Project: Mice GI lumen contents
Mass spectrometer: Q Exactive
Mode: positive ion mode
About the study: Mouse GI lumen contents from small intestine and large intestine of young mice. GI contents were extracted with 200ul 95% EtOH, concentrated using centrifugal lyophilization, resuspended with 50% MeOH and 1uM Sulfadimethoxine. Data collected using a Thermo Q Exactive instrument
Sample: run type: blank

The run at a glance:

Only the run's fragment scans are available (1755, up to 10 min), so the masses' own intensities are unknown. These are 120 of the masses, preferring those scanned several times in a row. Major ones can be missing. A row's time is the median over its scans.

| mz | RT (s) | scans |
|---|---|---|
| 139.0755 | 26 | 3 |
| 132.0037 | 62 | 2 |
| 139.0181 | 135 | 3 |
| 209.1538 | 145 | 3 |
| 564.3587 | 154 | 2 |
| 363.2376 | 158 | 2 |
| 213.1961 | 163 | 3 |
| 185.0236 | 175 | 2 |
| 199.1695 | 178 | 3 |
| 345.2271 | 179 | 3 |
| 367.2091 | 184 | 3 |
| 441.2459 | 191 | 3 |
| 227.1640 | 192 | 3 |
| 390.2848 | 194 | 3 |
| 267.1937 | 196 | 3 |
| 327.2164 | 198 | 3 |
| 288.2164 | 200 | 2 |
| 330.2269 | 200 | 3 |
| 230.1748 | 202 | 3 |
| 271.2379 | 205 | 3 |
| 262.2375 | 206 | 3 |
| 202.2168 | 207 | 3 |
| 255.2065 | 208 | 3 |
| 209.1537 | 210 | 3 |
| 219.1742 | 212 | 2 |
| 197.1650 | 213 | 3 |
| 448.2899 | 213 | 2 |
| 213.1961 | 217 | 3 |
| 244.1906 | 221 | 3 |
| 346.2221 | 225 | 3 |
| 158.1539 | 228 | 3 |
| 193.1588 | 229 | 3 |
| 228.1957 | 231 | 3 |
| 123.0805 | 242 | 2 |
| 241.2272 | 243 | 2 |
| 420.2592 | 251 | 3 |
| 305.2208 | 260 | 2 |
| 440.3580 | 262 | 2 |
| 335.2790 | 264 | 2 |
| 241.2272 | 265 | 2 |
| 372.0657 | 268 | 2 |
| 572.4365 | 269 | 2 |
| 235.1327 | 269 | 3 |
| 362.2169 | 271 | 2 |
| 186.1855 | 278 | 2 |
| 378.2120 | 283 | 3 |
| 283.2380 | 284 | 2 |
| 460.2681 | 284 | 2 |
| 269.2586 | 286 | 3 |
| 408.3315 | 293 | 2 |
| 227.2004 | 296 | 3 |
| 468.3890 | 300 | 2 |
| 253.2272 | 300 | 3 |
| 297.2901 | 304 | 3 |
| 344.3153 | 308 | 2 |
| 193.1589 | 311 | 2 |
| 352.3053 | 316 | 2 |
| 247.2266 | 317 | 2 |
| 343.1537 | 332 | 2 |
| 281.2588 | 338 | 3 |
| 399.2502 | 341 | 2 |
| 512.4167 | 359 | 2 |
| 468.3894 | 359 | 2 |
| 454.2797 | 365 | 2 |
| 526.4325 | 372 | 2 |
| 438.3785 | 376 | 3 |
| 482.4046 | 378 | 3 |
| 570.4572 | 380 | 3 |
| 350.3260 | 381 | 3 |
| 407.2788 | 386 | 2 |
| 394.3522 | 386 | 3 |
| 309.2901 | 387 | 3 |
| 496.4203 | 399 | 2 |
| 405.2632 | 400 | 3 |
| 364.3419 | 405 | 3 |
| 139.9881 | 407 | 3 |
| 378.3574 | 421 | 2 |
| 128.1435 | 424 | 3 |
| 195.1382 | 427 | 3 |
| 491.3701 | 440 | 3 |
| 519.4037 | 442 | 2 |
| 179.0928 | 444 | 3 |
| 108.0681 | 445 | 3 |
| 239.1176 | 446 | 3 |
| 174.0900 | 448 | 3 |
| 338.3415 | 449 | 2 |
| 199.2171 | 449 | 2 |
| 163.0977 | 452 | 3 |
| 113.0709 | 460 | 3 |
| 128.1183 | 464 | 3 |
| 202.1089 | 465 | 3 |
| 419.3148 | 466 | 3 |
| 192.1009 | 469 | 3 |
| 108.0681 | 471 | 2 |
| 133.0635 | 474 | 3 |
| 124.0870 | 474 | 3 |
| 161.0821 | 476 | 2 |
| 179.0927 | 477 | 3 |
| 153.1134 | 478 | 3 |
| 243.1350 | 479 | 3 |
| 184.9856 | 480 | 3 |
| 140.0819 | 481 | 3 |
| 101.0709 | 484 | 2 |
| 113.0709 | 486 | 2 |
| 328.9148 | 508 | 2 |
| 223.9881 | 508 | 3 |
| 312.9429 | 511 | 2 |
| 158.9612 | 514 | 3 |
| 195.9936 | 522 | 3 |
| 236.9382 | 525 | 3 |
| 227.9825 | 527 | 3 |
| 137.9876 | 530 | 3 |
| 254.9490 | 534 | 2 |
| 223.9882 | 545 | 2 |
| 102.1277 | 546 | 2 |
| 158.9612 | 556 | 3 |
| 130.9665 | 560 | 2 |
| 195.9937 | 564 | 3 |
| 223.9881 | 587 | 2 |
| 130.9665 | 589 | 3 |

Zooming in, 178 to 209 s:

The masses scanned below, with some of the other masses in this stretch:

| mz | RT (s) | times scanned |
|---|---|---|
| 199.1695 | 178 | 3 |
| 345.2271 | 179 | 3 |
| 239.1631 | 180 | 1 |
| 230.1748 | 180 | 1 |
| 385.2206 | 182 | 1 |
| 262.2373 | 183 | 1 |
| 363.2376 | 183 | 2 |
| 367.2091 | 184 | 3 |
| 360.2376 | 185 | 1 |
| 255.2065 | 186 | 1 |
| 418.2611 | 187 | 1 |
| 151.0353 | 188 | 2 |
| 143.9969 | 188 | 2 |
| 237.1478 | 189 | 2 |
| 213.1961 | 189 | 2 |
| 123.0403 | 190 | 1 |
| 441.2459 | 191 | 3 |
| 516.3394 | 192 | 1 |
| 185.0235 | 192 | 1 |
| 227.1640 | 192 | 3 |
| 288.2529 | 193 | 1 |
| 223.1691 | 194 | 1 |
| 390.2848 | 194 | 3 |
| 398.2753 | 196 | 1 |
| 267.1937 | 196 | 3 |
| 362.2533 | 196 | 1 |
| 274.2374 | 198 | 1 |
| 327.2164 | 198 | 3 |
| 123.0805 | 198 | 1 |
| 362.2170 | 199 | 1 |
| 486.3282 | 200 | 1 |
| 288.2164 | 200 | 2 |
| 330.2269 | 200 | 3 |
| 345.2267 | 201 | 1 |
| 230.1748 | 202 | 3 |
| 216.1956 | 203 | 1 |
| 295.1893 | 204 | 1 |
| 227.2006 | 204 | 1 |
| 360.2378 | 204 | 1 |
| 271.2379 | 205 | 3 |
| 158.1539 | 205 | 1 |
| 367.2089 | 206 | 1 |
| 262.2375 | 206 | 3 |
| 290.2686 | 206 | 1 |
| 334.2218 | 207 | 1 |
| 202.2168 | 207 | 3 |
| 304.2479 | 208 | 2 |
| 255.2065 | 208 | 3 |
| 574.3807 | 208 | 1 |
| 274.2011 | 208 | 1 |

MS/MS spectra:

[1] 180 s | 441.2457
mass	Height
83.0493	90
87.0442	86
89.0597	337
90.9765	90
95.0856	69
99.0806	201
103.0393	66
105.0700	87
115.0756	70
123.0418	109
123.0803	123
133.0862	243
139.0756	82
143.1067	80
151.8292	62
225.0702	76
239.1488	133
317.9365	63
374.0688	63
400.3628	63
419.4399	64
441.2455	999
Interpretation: Low-mass fragments fit 143.1067 C8H15O2+, 139.0756 C8H11O2+, 133.0862 C6H13O3+, 123.0803 C8H11O+, 115.0756 C6H11O2+, 105.0700 C8H9+, 103.0393 C4H7O3+, 99.0806 C6H11O+, 95.0856 C7H11+, 89.0597 C4H9O2+, 87.0442 C4H7O2+, 83.0493 C5H7O+. Possible markers: 133.0862 (polyethylene glycol unit), 89.0597 (polyethylene glycol unit). Formula candidates: C21H38NaO8+, score 0.21. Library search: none.

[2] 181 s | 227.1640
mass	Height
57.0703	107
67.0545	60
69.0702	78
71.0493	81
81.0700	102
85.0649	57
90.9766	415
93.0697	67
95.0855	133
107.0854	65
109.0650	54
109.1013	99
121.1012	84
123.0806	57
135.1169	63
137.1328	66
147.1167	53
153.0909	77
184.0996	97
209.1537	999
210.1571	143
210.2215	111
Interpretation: Likely formula C13H22O3 ([M+H]+, ion C13H23O3+). (p = 0.95).
Annotated peaks: m/z 57.0703 C4H9+ | m/z 67.0545 C5H7+ | m/z 69.0702 C5H9+ | m/z 71.0493 C4H7O+ | m/z 81.0700 C6H9+ | m/z 85.0649 C5H9O+ | m/z 93.0697 C7H9+ | m/z 95.0855 C7H11+ | m/z 107.0854 C8H11+ | m/z 109.0650 C7H9O+ | m/z 109.1013 C8H13+ | m/z 123.0806 C8H11O+ | m/z 135.1169 C10H15+ (C3H8O3 lost) | m/z 137.1328 C10H17+ (C3H6O3 lost) | m/z 147.1167 C11H15+ | m/z 153.0909 C9H13O2+ (C4H10O lost) | m/z 209.1537 C13H21O2+ (H2O lost)

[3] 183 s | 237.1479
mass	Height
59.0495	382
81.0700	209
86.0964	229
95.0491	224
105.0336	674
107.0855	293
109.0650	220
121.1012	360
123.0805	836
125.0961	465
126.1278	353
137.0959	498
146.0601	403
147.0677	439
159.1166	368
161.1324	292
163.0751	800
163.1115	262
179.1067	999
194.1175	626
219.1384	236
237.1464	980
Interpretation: Losses from the precursor: H2O to 219.1384. Low-mass fragments fit 163.1115 C11H15O+, 161.1324 C12H17+, 159.1166 C12H15+, 137.0959 C9H13O+, 126.1278 C8H16N+, 125.0961 C8H13O+, 123.0805 C8H11O+, 109.0650 C7H9O+, 107.0855 C8H11+, 95.0491 C6H7O+, 86.0964 C5H12N+, 81.0700 C6H9+, 59.0495 C3H7O+. Possible markers: 86.0964 (leucine or isoleucine immonium). No formula scored well. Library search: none.

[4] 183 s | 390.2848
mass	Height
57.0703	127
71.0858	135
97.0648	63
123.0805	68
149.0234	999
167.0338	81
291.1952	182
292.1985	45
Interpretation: Low-mass fragments fit 123.0805 C8H11O+, 97.0648 C6H9O+, 71.0858 C5H11+, 57.0703 C4H9+. No formula scored well. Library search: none.

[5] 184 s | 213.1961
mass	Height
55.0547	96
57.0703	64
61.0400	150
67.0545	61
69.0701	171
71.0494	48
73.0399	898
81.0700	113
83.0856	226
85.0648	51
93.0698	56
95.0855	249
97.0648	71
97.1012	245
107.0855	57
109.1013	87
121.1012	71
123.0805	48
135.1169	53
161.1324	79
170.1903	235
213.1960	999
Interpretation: Best ion formula, uncertain: C12H25N2O+. (p = 0.87).
Annotated peaks: m/z 55.0547 C4H7+ | m/z 57.0703 C4H9+ | m/z 67.0545 C5H7+ | m/z 69.0701 C5H9+ | m/z 71.0494 C4H7O+ | m/z 73.0399 C2H5N2O+ | m/z 81.0700 C6H9+ | m/z 83.0856 C6H11+ | m/z 85.0648 C5H9O+ | m/z 93.0698 C7H9+ | m/z 95.0855 C7H11+ | m/z 97.0648 C6H9O+ | m/z 97.1012 C7H13+ | m/z 107.0855 C8H11+ | m/z 109.1013 C8H13+ | m/z 135.1169 C10H15+ | m/z 170.1903 C11H24N+ (HNCO lost) | m/z 213.1960 C12H25N2O+ (precursor)

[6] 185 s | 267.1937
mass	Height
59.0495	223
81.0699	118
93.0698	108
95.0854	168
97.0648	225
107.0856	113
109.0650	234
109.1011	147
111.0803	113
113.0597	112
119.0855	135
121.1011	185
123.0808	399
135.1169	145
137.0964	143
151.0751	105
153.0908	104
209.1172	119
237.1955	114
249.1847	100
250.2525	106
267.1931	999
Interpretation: Best ion formula, uncertain: C14H28NaO3+. (p = 0.59).
Annotated peaks: m/z 59.0495 C3H7O+ | m/z 81.0699 C6H9+ | m/z 93.0698 C7H9+ | m/z 95.0854 C7H11+ | m/z 97.0648 C6H9O+ | m/z 107.0856 C8H11+ | m/z 109.0650 C7H9O+ | m/z 109.1011 C8H13+ | m/z 111.0803 C7H11O+ | m/z 113.0597 C6H9O2+ | m/z 119.0855 C9H11+ | m/z 123.0808 C8H11O+ | m/z 135.1169 C10H15+ | m/z 137.0964 C9H13O+ | m/z 267.1931 C14H28NaO3+ (precursor)

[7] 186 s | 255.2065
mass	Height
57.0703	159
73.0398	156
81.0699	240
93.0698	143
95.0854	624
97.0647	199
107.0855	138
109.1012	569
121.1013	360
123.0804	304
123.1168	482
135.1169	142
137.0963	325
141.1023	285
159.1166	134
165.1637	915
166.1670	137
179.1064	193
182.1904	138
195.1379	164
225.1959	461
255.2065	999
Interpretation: Best ion formula, uncertain: C14H27N2O2+. (p = 0.81).
Annotated peaks: m/z 57.0703 C4H9+ | m/z 73.0398 C2H5N2O+ | m/z 81.0699 C6H9+ | m/z 93.0698 C7H9+ | m/z 95.0854 C7H11+ | m/z 97.0647 C6H9O+ | m/z 107.0855 C8H11+ | m/z 109.1012 C8H13+ | m/z 123.0804 C8H11O+ | m/z 135.1169 C10H15+ | m/z 137.0963 C9H13O+ | m/z 141.1023 C7H13N2O+ | m/z 159.1166 C12H15+ | m/z 165.1637 C12H21+ (C2H6N2O2 lost) | m/z 182.1904 C12H24N+ (C2H3NO2 lost) | m/z 195.1379 C12H19O2+ (C2H8N2 lost) | m/z 225.1959 C13H25N2O+ (CH2O lost) | m/z 255.2065 C14H27N2O2+ (precursor)

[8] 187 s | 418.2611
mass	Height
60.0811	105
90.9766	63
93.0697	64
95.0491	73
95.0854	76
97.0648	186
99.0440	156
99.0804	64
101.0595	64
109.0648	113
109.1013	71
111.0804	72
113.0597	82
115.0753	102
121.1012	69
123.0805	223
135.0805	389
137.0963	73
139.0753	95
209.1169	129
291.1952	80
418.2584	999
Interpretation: Formula candidates: C21H40NO5S+, score 0.79. The first would be C21H39NO5S as [M+H]+. Under C21H40NO5S+: fragment formulas: 291.1952 C18H27O3+, 209.1169 C12H17O3+, 139.0753 C8H11O2+, 137.0963 C9H13O+, 135.0805 C9H11O+, 123.0805 C8H11O+, 115.0753 C6H11O2+, 113.0597 C6H9O2+, 111.0804 C7H11O+, 109.1013 C8H13+, 109.0648 C7H9O+, 101.0595 C5H9O2+, 99.0804 C6H11O+, 99.0440 C5H7O2+, 97.0648 C6H9O+, 95.0854 C7H11+, 95.0491 C6H7O+, 93.0697 C7H9+, 60.0811 C3H10N+. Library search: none.

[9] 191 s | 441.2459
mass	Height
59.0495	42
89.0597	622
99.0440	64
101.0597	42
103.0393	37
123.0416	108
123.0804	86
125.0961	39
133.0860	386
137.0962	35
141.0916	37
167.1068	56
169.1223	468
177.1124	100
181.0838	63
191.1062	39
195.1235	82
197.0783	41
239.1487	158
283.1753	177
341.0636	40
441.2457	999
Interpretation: Low-mass fragments fit 169.1223 C10H17O2+, 141.0916 C8H13O2+, 137.0962 C9H13O+, 133.0860 C6H13O3+, 125.0961 C8H13O+, 123.0804 C8H11O+, 103.0393 C4H7O3+, 101.0597 C5H9O2+, 99.0440 C5H7O2+, 89.0597 C4H9O2+, 59.0495 C3H7O+. Possible markers: 133.0860 (polyethylene glycol unit), 89.0597 (polyethylene glycol unit). Formula candidates: C21H38NaO8+, score 0.18. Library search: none.

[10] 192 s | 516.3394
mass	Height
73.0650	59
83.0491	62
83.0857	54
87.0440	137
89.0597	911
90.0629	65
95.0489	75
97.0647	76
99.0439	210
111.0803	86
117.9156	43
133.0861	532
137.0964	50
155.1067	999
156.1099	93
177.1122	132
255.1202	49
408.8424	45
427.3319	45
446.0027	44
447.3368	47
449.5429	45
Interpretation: Likely formula C23H46O11 ([M+NH4]+, ion C23H50NO11+). (p = 0.92).
Annotated peaks: m/z 73.0650 C4H9O+ | m/z 83.0491 C5H7O+ | m/z 83.0857 C6H11+ | m/z 87.0440 C4H7O2+ | m/z 89.0597 C4H9O2+ | m/z 95.0489 C6H7O+ | m/z 97.0647 C6H9O+ | m/z 99.0439 C5H7O2+ | m/z 111.0803 C7H11O+ | m/z 133.0861 C6H13O3+ | m/z 137.0964 C9H13O+ | m/z 155.1067 C9H15O2+ | m/z 177.1122 C8H17O4+

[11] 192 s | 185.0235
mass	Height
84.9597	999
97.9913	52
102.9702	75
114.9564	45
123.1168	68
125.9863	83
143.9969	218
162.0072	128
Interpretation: Likely inorganic or metal-containing ion. This scan alone may not settle the call. (p = 0.78)

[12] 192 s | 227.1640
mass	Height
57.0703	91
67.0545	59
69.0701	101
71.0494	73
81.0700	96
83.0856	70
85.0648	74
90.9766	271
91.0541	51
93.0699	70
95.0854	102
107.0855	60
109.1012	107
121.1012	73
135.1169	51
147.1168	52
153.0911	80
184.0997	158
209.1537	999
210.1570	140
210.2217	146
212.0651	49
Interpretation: Likely formula C13H22O3 ([M+H]+, ion C13H23O3+). (p = 0.94).
Annotated peaks: m/z 57.0703 C4H9+ | m/z 67.0545 C5H7+ | m/z 69.0701 C5H9+ | m/z 71.0494 C4H7O+ | m/z 81.0700 C6H9+ | m/z 83.0856 C6H11+ | m/z 85.0648 C5H9O+ | m/z 91.0541 C7H7+ | m/z 93.0699 C7H9+ | m/z 95.0854 C7H11+ | m/z 107.0855 C8H11+ | m/z 109.1012 C8H13+ | m/z 135.1169 C10H15+ (C3H8O3 lost) | m/z 147.1168 C11H15+ | m/z 153.0911 C9H13O2+ (C4H10O lost) | m/z 209.1537 C13H21O2+ (H2O lost)

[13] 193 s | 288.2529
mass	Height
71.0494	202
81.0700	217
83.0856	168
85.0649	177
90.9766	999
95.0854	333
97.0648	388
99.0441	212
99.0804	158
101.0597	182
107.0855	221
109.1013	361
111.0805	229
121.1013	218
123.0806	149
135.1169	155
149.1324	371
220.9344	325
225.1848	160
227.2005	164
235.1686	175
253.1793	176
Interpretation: Low-mass fragments fit 101.0597 C5H9O2+, 99.0804 C6H11O+, 85.0649 C5H9O+, 83.0856 C6H11+, 81.0700 C6H9+, 71.0494 C4H7O+. No formula scored well. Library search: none.

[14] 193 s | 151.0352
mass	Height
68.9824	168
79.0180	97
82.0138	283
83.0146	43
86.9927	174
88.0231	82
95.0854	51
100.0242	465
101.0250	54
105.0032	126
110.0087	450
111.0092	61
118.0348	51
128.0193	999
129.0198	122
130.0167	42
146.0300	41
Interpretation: Probably not a sample metabolite as such: magnesium adduct ion, MgC5H7N2O2+. (p = 0.79)

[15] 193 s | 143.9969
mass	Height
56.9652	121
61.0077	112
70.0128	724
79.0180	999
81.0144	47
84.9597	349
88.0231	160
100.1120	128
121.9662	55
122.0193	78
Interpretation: Likely inorganic or metal-containing ion. This scan alone may not settle the call. (p = 0.78)

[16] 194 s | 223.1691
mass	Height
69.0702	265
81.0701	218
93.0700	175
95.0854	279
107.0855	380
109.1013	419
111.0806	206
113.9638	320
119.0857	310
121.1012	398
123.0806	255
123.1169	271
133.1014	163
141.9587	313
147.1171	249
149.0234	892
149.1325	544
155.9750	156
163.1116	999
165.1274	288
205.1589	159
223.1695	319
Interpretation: The ion is C14H23O2+. (p = 0.99).
Annotated peaks: m/z 69.0702 C5H9+ | m/z 81.0701 C6H9+ | m/z 93.0700 C7H9+ | m/z 95.0854 C7H11+ | m/z 107.0855 C8H11+ | m/z 109.1013 C8H13+ | m/z 111.0806 C7H11O+ | m/z 119.0857 C9H11+ | m/z 123.0806 C8H11O+ | m/z 133.1014 C10H13+ (C4H10O2 lost) | m/z 147.1171 C11H15+ (C3H8O2 lost) | m/z 149.1325 C11H17+ (C3H6O2 lost) | m/z 163.1116 C11H15O+ (C3H8O lost) | m/z 165.1274 C11H17O+ (C3H6O lost) | m/z 205.1589 C14H21O+ (H2O lost) | m/z 223.1695 C14H23O2+ (precursor)

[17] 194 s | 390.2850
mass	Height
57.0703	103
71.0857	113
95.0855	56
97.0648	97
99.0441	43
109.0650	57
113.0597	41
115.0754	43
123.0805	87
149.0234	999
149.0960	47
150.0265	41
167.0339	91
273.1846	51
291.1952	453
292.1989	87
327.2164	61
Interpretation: Low-mass fragments fit 123.0805 C8H11O+, 109.0650 C7H9O+, 97.0648 C6H9O+, 95.0855 C7H11+, 71.0857 C5H11+, 57.0703 C4H9+. No formula scored well. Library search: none.

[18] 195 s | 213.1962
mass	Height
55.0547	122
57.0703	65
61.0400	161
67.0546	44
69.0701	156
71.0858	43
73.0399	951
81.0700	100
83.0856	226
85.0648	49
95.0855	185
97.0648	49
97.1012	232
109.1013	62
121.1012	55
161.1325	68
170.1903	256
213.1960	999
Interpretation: The ion is C12H25N2O+. (p = 0.98).
Annotated peaks: m/z 55.0547 C4H7+ | m/z 57.0703 C4H9+ | m/z 67.0546 C5H7+ | m/z 69.0701 C5H9+ | m/z 71.0858 C5H11+ | m/z 73.0399 C2H5N2O+ | m/z 81.0700 C6H9+ | m/z 83.0856 C6H11+ | m/z 85.0648 C5H9O+ | m/z 95.0855 C7H11+ | m/z 97.0648 C6H9O+ | m/z 97.1012 C7H13+ | m/z 109.1013 C8H13+ | m/z 170.1903 C11H24N+ (HNCO lost) | m/z 213.1960 C12H25N2O+ (precursor)

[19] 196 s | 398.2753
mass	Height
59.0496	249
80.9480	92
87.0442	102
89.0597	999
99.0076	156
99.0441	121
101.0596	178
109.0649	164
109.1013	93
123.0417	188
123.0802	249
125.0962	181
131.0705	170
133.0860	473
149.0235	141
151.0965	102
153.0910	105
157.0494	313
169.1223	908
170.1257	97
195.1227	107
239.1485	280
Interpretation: Low-mass fragments fit 169.1223 C10H17O2+, 157.0494 C7H9O4+, 151.0965 C6H15O4+, 133.0860 C6H13O3+, 131.0705 C6H11O3+, 125.0962 C8H13O+, 123.0802 C8H11O+, 109.1013 C8H13+, 109.0649 C7H9O+, 101.0596 C5H9O2+, 99.0441 C5H7O2+, 99.0076 C4H3O3+, 89.0597 C4H9O2+, 87.0442 C4H7O2+, 59.0496 C3H7O+. Possible markers: 133.0860 (polyethylene glycol unit), 89.0597 (polyethylene glycol unit). Formula candidates: C18H40NO8+, score 0.21. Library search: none.

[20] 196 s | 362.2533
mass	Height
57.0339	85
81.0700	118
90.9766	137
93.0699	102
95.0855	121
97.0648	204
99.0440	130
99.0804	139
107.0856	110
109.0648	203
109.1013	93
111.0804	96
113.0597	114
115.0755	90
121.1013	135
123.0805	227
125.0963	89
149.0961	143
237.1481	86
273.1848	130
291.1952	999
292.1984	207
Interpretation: [M+NH4]+ of C18H32O6; a weak lead is delta14-9-PhytoF, CCC(O)C=CC(O)C1CC(O)C(CCCCCCCC(=O)O)O1 or something close to it. (p = 0.51).
Annotated peaks: m/z 57.0339 C3H5O+ | m/z 81.0700 C6H9+ | m/z 93.0699 C7H9+ | m/z 95.0855 C7H11+ | m/z 97.0648 C6H9O+ | m/z 99.0440 C5H7O2+ | m/z 99.0804 C6H11O+ | m/z 107.0856 C8H11+ | m/z 109.0648 C7H9O+ | m/z 109.1013 C8H13+ | m/z 111.0804 C7H11O+ | m/z 113.0597 C6H9O2+ | m/z 115.0755 C6H11O2+ | m/z 123.0805 C8H11O+ | m/z 125.0963 C8H13O+ | m/z 149.0961 C10H13O+ | m/z 273.1848 C18H25O2+ | m/z 291.1952 C18H27O3+

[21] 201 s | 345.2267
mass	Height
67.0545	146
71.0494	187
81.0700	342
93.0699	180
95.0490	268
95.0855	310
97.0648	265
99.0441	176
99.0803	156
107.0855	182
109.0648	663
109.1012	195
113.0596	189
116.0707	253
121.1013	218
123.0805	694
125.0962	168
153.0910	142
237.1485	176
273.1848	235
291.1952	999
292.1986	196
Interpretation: Comes out with scan 20, and the two masses fit one molecule, C18H32O6, as [M+NH4]+ there and [M+H]+ here. [M+H]+ of C18H32O6; a weak lead is delta14-9-PhytoF, CCC(O)C=CC(O)C1CC(O)C(CCCCCCCC(=O)O)O1 or something close to it. (p = 0.61).
Chance of each structure for C18H32O6 [M+H]+: delta14-9-PhytoF, CCC(O)C=CC(O)C1CC(O)C(CCCCCCCC(=O)O)O1 (10%) | delta14-10-PhytoF, CCC(O)C=CC1OC(C(O)CCCCCCCC(=O)O)CC1O (5%) | FA 18:2+4O, CCC(O)C1CC(O)C(C=CC(O)CCCCCCCC(=O)O)O1 (4%) | delta10-13-PhytoF, CCC1OC(C(O)C=CC(O)CCCCCCCC(=O)O)CC1O (3%) | not listed (78%)
Annotated peaks: m/z 67.0545 C5H7+ | m/z 71.0494 C4H7O+ | m/z 81.0700 C6H9+ | m/z 93.0699 C7H9+ | m/z 95.0490 C6H7O+ | m/z 95.0855 C7H11+ | m/z 97.0648 C6H9O+ | m/z 99.0441 C5H7O2+ | m/z 99.0803 C6H11O+ | m/z 107.0855 C8H11+ | m/z 109.0648 C7H9O+ | m/z 109.1012 C8H13+ | m/z 113.0596 C6H9O2+ | m/z 123.0805 C8H11O+ | m/z 125.0962 C8H13O+ | m/z 153.0910 C9H13O2+ | m/z 273.1848 C18H25O2+ | m/z 291.1952 C18H27O3+ (3 H2O lost)

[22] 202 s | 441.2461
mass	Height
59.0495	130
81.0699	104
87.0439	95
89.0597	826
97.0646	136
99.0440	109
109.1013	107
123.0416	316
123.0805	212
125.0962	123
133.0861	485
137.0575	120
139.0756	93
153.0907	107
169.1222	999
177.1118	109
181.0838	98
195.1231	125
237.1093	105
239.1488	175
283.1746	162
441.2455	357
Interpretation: Low-mass fragments fit 169.1222 C10H17O2+, 139.0756 C8H11O2+, 133.0861 C6H13O3+, 125.0962 C8H13O+, 123.0805 C8H11O+, 109.1013 C8H13+, 99.0440 C5H7O2+, 97.0646 C6H9O+, 89.0597 C4H9O2+, 87.0439 C4H7O2+, 81.0699 C6H9+, 59.0495 C3H7O+. Possible markers: 133.0861 (polyethylene glycol unit), 89.0597 (polyethylene glycol unit). Formula candidates: C21H38NaO8+, score 0.11. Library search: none.

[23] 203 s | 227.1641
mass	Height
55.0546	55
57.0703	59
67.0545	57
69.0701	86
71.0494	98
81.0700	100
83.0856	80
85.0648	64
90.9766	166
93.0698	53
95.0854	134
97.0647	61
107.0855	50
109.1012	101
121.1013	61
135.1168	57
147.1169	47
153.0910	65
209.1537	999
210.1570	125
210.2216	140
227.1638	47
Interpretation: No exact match. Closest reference: 12-Hydroxy lauric acid, O=C(O)CCCCCCCCCCCO ([M+H-2H2O]+ 181.1587), shifted by +46.0055 (+CH2O2). Ion formula C13H23O3+. The link is tentative.
Annotated peaks: m/z 55.0546 C4H7+ | m/z 57.0703 C4H9+ | m/z 67.0545 C5H7+ | m/z 69.0701 C5H9+ | m/z 71.0494 C4H7O+ | m/z 81.0700 C6H9+ | m/z 83.0856 C6H11+ | m/z 85.0648 C5H9O+ | m/z 93.0698 C7H9+ | m/z 95.0854 C7H11+ | m/z 97.0647 C6H9O+ | m/z 107.0855 C8H11+ | m/z 109.1012 C8H13+ | m/z 135.1168 C10H15+ (C3H8O3 lost) | m/z 153.0910 C9H13O2+ (C4H10O lost) | m/z 209.1537 C13H21O2+ (H2O lost) | m/z 227.1638 C13H23O3+ (precursor)

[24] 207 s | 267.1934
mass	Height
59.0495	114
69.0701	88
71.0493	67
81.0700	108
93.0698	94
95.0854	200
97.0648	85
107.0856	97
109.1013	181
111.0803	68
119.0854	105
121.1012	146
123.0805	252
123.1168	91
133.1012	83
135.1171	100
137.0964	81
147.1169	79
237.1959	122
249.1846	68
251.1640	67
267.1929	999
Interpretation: Best ion formula, uncertain: C14H28NaO3+. (p = 0.59).
Annotated peaks: m/z 59.0495 C3H7O+ | m/z 69.0701 C5H9+ | m/z 71.0493 C4H7O+ | m/z 81.0700 C6H9+ | m/z 93.0698 C7H9+ | m/z 95.0854 C7H11+ | m/z 97.0648 C6H9O+ | m/z 107.0856 C8H11+ | m/z 109.1013 C8H13+ | m/z 111.0803 C7H11O+ | m/z 119.0854 C9H11+ | m/z 123.0805 C8H11O+ | m/z 133.1012 C10H13+ | m/z 135.1171 C10H15+ | m/z 137.0964 C9H13O+ | m/z 147.1169 C11H15+ | m/z 267.1929 C14H28NaO3+ (precursor)

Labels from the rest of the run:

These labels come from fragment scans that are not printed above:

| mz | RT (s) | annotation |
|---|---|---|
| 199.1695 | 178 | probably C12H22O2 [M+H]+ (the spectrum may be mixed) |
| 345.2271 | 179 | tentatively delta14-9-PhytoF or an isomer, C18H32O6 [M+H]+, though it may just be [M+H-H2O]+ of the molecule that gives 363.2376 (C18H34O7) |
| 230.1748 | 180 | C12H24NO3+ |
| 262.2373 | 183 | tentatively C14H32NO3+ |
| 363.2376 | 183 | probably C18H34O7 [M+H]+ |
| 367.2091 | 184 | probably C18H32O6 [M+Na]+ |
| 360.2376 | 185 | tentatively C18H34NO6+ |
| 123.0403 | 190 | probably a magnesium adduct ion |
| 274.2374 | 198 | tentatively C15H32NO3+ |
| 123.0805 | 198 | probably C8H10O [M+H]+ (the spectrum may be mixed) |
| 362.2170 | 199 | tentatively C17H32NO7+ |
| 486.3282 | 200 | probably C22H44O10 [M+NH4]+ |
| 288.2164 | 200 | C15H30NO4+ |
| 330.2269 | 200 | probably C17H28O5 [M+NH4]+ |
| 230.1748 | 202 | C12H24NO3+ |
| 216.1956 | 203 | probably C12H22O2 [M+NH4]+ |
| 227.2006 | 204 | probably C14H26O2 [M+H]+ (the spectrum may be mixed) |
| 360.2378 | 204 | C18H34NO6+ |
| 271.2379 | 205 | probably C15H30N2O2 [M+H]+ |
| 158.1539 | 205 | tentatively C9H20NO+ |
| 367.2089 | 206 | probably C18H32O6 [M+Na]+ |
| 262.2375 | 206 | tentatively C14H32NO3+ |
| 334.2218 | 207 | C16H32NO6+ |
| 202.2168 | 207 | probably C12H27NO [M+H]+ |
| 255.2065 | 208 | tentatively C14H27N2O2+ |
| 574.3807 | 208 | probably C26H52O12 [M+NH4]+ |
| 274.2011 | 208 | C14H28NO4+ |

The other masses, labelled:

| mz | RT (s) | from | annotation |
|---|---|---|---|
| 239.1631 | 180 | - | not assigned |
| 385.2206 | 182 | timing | probably [M+Na]+ of the molecule that gives 363.2376 (C18H34O7) |
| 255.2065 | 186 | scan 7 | tentatively C14H27N2O2+ |
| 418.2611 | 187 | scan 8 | not assigned |
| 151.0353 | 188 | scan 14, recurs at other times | probably a magnesium adduct ion (perhaps background, or a peak's tail) |
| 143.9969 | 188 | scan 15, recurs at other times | probably an inorganic or metal-containing ion (perhaps background, or a peak's tail) |
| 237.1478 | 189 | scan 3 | not assigned |
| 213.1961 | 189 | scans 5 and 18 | tentatively C12H25N2O+ |
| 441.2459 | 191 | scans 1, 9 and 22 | not assigned |
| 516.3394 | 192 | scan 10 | probably C23H46O11 [M+NH4]+ |
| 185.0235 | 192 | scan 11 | probably an inorganic or metal-containing ion |
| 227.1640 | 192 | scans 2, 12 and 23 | probably C13H22O3 [M+H]+ |
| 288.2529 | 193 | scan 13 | not assigned |
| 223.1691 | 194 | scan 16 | C14H23O2+ |
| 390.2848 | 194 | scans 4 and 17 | not assigned |
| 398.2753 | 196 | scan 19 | not assigned |
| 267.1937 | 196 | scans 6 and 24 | tentatively C14H28NaO3+ |
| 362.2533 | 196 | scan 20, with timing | probably [M+NH4]+ of the molecule that gives 345.2267 (tentatively delta14-9-PhytoF or an isomer) |
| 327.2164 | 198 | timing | probably [M+H-H2O]+ of the molecule that gives 345.2267 (tentatively delta14-9-PhytoF or an isomer) |
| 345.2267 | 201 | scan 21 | tentatively delta14-9-PhytoF or an isomer, C18H32O6 [M+H]+ |
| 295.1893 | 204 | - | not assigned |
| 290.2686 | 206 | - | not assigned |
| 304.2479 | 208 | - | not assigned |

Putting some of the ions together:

- At 183 s, 2 masses probably come from one molecule, C18H34O7: 363.2376 [M+H]+ and 385.2206 [M+Na]+.
- At 201 s, 3 masses probably come from one molecule, tentatively delta14-9-PhytoF or an isomer (C18H32O6): 345.2267 [M+H]+, 362.2533 [M+NH4]+ and 327.2164 [M+H-H2O]+.